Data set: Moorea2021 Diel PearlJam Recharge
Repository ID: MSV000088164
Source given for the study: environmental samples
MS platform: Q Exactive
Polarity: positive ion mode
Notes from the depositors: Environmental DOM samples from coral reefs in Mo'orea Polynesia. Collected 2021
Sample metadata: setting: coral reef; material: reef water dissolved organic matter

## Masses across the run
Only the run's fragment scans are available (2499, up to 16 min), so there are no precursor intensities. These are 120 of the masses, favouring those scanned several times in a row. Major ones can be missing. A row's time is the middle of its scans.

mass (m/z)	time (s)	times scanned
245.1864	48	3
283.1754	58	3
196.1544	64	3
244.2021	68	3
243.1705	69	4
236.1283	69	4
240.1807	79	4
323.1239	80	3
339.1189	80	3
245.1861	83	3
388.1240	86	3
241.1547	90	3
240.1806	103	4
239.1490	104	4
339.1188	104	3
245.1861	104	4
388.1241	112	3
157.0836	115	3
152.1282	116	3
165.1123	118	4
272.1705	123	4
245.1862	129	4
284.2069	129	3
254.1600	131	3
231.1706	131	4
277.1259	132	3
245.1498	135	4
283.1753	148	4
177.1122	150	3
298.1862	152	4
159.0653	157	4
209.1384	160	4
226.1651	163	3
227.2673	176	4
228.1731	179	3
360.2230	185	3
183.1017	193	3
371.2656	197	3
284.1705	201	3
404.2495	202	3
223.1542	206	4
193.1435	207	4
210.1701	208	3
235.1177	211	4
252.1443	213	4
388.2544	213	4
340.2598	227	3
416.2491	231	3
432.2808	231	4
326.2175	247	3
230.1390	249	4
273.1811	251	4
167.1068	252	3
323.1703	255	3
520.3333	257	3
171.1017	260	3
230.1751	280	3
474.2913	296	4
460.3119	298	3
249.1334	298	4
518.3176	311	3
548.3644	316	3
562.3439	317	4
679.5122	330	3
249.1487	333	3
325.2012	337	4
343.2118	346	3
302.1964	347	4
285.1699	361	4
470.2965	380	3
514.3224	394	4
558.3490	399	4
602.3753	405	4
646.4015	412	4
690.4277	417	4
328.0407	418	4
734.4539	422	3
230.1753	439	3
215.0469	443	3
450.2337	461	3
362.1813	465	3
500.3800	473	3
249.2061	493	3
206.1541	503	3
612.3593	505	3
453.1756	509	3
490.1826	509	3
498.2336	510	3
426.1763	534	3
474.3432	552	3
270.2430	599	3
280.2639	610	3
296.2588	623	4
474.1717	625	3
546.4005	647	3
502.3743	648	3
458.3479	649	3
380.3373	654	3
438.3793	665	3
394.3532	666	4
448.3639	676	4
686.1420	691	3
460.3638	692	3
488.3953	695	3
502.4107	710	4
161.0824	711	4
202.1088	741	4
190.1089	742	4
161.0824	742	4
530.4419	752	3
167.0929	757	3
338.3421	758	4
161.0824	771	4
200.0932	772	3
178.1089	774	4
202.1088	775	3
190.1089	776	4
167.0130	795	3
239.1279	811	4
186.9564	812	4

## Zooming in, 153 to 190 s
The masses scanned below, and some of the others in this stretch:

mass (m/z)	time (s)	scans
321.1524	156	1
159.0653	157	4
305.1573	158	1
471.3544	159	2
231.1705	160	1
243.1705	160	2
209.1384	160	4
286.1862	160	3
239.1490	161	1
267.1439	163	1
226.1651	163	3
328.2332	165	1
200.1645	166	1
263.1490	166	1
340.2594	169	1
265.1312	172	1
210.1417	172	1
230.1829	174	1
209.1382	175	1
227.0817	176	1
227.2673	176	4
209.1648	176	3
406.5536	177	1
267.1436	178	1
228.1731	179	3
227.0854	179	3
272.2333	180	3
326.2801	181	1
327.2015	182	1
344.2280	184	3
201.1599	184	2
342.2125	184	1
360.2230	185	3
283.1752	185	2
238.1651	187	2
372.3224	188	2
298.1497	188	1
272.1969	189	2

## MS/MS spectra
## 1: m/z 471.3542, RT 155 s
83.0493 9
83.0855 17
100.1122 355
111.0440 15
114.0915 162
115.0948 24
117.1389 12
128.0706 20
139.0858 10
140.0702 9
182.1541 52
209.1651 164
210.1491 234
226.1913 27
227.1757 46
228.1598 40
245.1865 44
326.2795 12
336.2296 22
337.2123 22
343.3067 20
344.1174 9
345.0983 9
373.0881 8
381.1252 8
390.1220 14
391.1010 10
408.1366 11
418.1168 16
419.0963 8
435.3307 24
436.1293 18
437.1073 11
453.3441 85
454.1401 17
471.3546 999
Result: [M+H]+ of C24H46N4O5; a weak lead is NCCCCCCNC(=O)CCCCC(=O)NCCCCCCNC(=O)CCCCC(=O)O or something close to it. (p = 0.52).
Fragment ions: m/z 471.3546 precursor | m/z 453.3441 C24H45N4O4+ (H2O lost) | m/z 343.3067 C18H39N4O2+ (C6H8O3 lost) | m/z 245.1865 C12H25N2O3+ | m/z 228.1598 C12H22NO3+ | m/z 227.1757 C12H23N2O2+ | m/z 226.1913 C12H24N3O+ | m/z 210.1491 C12H20NO2+ | m/z 209.1651 C12H21N2O+ | m/z 182.1541 C11H20NO+ | m/z 128.0706 C6H10NO2+ | m/z 114.0915 C6H12NO+ | m/z 111.0440 C6H7O2+ | m/z 100.1122 C6H14N+ | m/z 83.0855 C6H11+
Possible structures for C24H46N4O5 [M+H]+ (probability): NCCCCCCNC(=O)CCCCC(=O)NCCCCCCNC(=O)CCCCC(=O)O: 40% | not listed: 60%

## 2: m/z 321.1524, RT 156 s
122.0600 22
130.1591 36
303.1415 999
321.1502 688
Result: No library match. Formula: undetermined. Losses from the precursor: H2O to 303.1415.

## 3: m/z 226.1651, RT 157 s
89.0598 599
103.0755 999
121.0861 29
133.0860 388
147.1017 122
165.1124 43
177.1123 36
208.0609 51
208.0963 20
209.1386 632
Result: Likely COCCOCCOCCOCCO (C9H20O5, [M+NH4]+). (p = 0.81). Class: Organooxygen compounds.
Fragment ions: m/z 209.1386 C9H21O5+ (NH3 lost) | m/z 165.1124 C7H17O4+ (C2H7NO lost) | m/z 147.1017 C7H15O3+ from *CCOCCOCCOC | m/z 133.0860 C6H13O3+ | m/z 103.0755 C5H11O2+ from *CCOCCOC | m/z 89.0598 C4H9O2+
Possible structures for C9H20O5 [M+NH4]+ (probability): COCCOCCOCCOCCO: 81% | not listed: 19%

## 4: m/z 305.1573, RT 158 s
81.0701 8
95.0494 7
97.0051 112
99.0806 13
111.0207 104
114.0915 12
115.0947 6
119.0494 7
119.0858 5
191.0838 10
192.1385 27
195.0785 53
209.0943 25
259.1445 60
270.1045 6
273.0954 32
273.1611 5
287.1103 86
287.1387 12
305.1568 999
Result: Ion formula C12H26NaO7+; adduct and structure open. Another ion of the same compound would help confirm this.

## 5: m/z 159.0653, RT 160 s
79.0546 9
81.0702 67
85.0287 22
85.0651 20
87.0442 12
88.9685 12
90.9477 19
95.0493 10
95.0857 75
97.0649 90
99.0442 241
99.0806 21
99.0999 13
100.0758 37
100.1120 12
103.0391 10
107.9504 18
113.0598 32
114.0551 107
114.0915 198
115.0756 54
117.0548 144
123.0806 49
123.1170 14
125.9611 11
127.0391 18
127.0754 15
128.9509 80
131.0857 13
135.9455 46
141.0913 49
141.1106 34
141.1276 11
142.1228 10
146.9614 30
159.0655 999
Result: Ion formula C7H11O4+; adduct and structure open. A better scan would help confirm this.

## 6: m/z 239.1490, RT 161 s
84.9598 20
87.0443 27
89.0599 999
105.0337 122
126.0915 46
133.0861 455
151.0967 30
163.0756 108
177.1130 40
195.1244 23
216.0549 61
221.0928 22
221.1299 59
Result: [M+H]+ of C10H22O6; best candidate, uncertain: pentaethylene glycol, OCCOCCOCCOCCOCCO. (p = 0.68). Class: Organooxygen compounds.
Fragment ions: m/z 177.1130 C8H17O4+ (C2H6O2 lost) | m/z 133.0861 C6H13O3+ (C4H10O3 lost) | m/z 105.0337 C7H5O+ | m/z 89.0599 C4H9O2+ (C6H14O4 lost)
Possible structures for C10H22O6 [M+H]+ (probability): pentaethylene glycol, OCCOCCOCCOCCOCCO: 68% | not listed: 32%

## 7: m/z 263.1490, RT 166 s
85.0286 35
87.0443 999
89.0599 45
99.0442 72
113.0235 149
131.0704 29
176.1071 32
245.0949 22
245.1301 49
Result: C12H23O6+; most likely C12H22O6 as [M+H]+. No structure assigned. (p = 0.72).
Fragment ions: m/z 113.0235 C5H5O3+ | m/z 99.0442 C5H7O2+ (C7H16O4 lost) | m/z 89.0599 C4H9O2+ (C8H14O4 lost) | m/z 87.0443 C4H7O2+ (C8H16O4 lost)

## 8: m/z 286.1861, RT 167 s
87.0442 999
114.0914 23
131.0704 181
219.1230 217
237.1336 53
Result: C11H28NO7+; most likely C11H24O7 as [M+NH4]+. No structure assigned. (p = 0.71).
Fragment ions: m/z 237.1336 C10H21O6+ | m/z 219.1230 C10H19O5+ | m/z 131.0704 C6H11O3+ | m/z 87.0442 C4H7O2+
Possible structures for C11H24O7 [M+NH4]+ (probability): COC(O)COCCOCCOCCOCCO: 15% | not listed: 85%

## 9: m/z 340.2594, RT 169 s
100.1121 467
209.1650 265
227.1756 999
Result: Tentative composition C18H34N3O3+. (p = 0.64).
Fragment ions: m/z 227.1756 C12H23N2O2+ (C6H11NO lost) | m/z 209.1650 C12H21N2O+ (C6H13NO2 lost) | m/z 100.1121 C6H14N+
Possible structures for C18H33N3O3 [M+H]+ (probability): O=C1CCCCCNC(=O)CCCCC(=O)NCCCCCCN1 (in silico): 11% | O=C1CCCCCNC(=O)CCCCCNC(=O)CCCCCN1: 9% | not listed: 80%

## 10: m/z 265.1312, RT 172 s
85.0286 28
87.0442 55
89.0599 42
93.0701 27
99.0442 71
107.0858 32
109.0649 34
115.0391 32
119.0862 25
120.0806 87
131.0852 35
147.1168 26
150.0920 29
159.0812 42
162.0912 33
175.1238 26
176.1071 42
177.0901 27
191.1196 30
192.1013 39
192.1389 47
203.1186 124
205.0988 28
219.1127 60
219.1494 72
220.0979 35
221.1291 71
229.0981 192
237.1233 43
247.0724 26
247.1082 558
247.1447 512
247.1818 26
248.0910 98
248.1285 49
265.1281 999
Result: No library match. Formula: undetermined. Fragments with one fitting formula: 150.0920 C9H12NO+, 131.0852 C10H11+, 120.0806 C8H10N+, 115.0391 C5H7O3+, 109.0649 C7H9O+, 107.0858 C8H11+, 99.0442 C5H7O2+, 89.0599 C4H9O2+, 87.0442 C4H7O2+. Often a marker: 120.0806 (phenylalanine immonium); isomers are possible.

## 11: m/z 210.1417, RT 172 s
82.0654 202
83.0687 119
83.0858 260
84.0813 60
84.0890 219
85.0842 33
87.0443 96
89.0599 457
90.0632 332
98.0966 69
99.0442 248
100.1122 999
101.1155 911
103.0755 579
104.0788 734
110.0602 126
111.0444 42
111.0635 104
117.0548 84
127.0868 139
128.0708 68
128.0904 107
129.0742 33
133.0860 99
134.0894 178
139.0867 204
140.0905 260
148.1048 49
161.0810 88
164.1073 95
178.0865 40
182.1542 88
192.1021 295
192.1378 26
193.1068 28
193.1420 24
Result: Ion formula C9H21O5+; adduct and structure open. What was isolated is the M+1 isotope of that ion.

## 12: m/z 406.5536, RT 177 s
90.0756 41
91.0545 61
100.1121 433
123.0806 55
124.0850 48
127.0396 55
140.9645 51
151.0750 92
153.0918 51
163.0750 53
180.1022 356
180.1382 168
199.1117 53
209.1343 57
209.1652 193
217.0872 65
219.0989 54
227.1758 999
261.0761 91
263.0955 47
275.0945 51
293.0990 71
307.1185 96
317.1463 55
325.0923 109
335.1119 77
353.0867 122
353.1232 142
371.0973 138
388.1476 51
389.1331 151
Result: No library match. Formula: undetermined. Fragments with one fitting formula: 153.0918 C9H13O2+, 127.0396 C6H7O3+, 123.0806 C8H11O+, 100.1121 C6H14N+, 91.0545 C7H7+.

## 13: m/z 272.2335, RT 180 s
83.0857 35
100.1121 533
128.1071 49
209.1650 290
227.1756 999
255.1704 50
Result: Tentative composition C14H30N3O2+. A better scan would help confirm this. (p = 0.72).
Fragment ions: m/z 227.1756 C12H23N2O2+ (C2H7N lost) | m/z 209.1650 C12H21N2O+ | m/z 128.1071 C7H14NO+ (C7H16N2O lost) | m/z 100.1121 C6H14N+ (C8H16N2O2 lost)

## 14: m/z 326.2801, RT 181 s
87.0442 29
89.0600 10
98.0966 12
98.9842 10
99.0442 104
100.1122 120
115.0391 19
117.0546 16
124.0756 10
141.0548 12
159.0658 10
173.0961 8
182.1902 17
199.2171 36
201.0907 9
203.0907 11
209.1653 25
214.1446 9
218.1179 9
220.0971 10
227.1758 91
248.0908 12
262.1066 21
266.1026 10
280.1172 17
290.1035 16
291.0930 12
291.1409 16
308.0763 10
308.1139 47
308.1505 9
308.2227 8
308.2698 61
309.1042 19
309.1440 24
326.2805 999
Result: Tentative composition C18H36N3O2+. (p = 0.57).
Fragment ions: m/z 326.2805 precursor | m/z 308.2698 C18H34N3O+ (H2O lost) | m/z 227.1758 C12H23N2O2+ (C6H13N lost) | m/z 209.1653 C12H21N2O+ (C6H15NO lost) | m/z 199.2171 C12H27N2+ (C6H9NO2 lost) | m/z 182.1902 C12H24N+ (C6H12N2O2 lost) | m/z 173.0961 C12H13O+ | m/z 124.0756 C7H10NO+ | m/z 100.1122 C6H14N+ | m/z 99.0442 C5H7O2+ | m/z 98.0966 C6H12N+ | m/z 87.0442 C4H7O2+

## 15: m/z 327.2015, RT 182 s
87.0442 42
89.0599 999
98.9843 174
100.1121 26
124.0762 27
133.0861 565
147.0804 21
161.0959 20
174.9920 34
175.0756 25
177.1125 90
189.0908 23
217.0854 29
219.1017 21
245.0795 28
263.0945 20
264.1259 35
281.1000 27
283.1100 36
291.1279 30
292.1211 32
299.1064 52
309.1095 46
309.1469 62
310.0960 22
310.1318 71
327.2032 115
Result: [M+H]+ of C14H30O8; a weak lead is heptaethylene glycol, OCCOCCOCCOCCOCCOCCOCCO or something close to it. (p = 0.69).
Fragment ions: m/z 327.2032 precursor | m/z 177.1125 C8H17O4+ (C6H14O4 lost) | m/z 133.0861 C6H13O3+ (C8H18O5 lost) | m/z 89.0599 C4H9O2+ | m/z 87.0442 C4H7O2+
Possible structures for C14H30O8 [M+H]+ (probability): heptaethylene glycol, OCCOCCOCCOCCOCCOCCOCCO: 14% | not listed: 86%

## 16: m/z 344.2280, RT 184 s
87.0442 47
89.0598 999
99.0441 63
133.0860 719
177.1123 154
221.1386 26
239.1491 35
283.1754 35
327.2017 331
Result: Comes out with scan 15, and together they fit one molecule, C14H30O8, as [M+H]+ there and [M+NH4]+ here. heptaethylene glycol, OCCOCCOCCOCCOCCOCCOCCO; C14H30O8, [M+NH4]+. No standard was run. (p = 0.96). Class: Organooxygen compounds.
Fragment ions: m/z 327.2017 C14H31O8+ (NH3 lost) | m/z 177.1123 C8H17O4+ from *CCOCCOCCOCCO | m/z 133.0860 C6H13O3+ from *CCOCCOCCO | m/z 99.0441 C5H7O2+ | m/z 89.0598 C4H9O2+ from *CCOCCO | m/z 87.0442 C4H7O2+
Possible structures for C14H30O8 [M+NH4]+ (probability): heptaethylene glycol, OCCOCCOCCOCCOCCOCCOCCO: 96% | not listed: 4%

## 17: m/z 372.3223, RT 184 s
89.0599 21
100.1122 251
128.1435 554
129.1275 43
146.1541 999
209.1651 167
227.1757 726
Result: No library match. Formula candidates: C20H42N3O3+, score 0.82. Top candidate: [M+H]+ of C20H41N3O3. Assuming C20H42N3O3+: assigned ions: 227.1757 C12H23N2O2+, 146.1541 C8H20NO+, 129.1275 C8H17O+, 128.1435 C8H18N+, 100.1122 C6H14N+.

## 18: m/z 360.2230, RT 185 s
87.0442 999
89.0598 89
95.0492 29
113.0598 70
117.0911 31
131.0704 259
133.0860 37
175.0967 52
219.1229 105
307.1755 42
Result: Tentative composition C14H34NO9+. Another ion of the same compound would help confirm this. (p = 0.86).
Fragment ions: m/z 307.1755 C14H27O7+ (2 H2O + NH3 lost) | m/z 175.0967 C8H15O4+ | m/z 131.0704 C6H11O3+ | m/z 113.0598 C6H9O2+ | m/z 89.0598 C4H9O2+ | m/z 87.0442 C4H7O2+

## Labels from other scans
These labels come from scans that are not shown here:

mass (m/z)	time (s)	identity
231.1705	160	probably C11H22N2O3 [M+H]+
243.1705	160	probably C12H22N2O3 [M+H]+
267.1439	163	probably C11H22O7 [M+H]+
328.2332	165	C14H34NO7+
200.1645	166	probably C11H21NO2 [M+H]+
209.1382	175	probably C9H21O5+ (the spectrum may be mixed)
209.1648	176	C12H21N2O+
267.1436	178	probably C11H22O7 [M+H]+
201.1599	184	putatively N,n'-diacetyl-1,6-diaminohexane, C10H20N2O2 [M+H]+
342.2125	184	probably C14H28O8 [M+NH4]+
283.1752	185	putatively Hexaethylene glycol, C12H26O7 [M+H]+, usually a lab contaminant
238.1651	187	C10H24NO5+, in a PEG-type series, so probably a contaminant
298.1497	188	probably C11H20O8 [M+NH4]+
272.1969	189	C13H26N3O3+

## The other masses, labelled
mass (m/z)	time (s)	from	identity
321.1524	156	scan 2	no label
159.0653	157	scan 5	probably C7H11O4+
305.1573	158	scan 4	probably C12H26NaO7+
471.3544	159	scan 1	tentatively NCCCCCCNC(=O)CCCCC(=O)NCCCCCCNC(=O)CCCCC(=O)O or an isomer, C24H46N4O5 [M+H]+, usually a lab contaminant
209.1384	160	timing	probably [M+H]+ of the molecule that gives 226.1651 (likely COCCOCCOCCOCCO), usually a lab contaminant
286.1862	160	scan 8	probably C11H24O7 [M+NH4]+
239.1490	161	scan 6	tentatively pentaethylene glycol, C10H22O6 [M+H]+, usually a lab contaminant
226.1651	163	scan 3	likely COCCOCCOCCOCCO, C9H20O5 [M+NH4]+, usually a lab contaminant
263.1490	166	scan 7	probably C12H22O6 [M+H]+
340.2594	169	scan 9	tentatively C18H34N3O3+
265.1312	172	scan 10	no label
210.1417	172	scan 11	perhaps an isotope peak of C9H21O5+
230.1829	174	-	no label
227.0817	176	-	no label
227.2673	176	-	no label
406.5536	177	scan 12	no label
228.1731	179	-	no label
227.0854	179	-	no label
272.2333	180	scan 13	tentatively C14H30N3O2+
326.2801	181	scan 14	tentatively C18H36N3O2+
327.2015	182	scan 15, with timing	probably [M+H]+ of the molecule that gives 344.2280 (heptaethylene glycol), usually a lab contaminant
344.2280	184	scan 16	heptaethylene glycol, C14H30O8 [M+NH4]+, usually a lab contaminant
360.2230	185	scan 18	tentatively C14H34NO9+, in a PEG-type series, so probably a contaminant
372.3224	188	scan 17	no label

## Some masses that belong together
- At 163 s, 2 masses probably come from one molecule, likely COCCOCCOCCOCCO (C9H20O5), usually a lab contaminant: 226.1651 [M+NH4]+ and 209.1384 [M+H]+.
- At 184 s, 2 masses probably come from one molecule, heptaethylene glycol (C14H30O8), usually a lab contaminant: 344.2280 [M+NH4]+ and 327.2015 [M+H]+.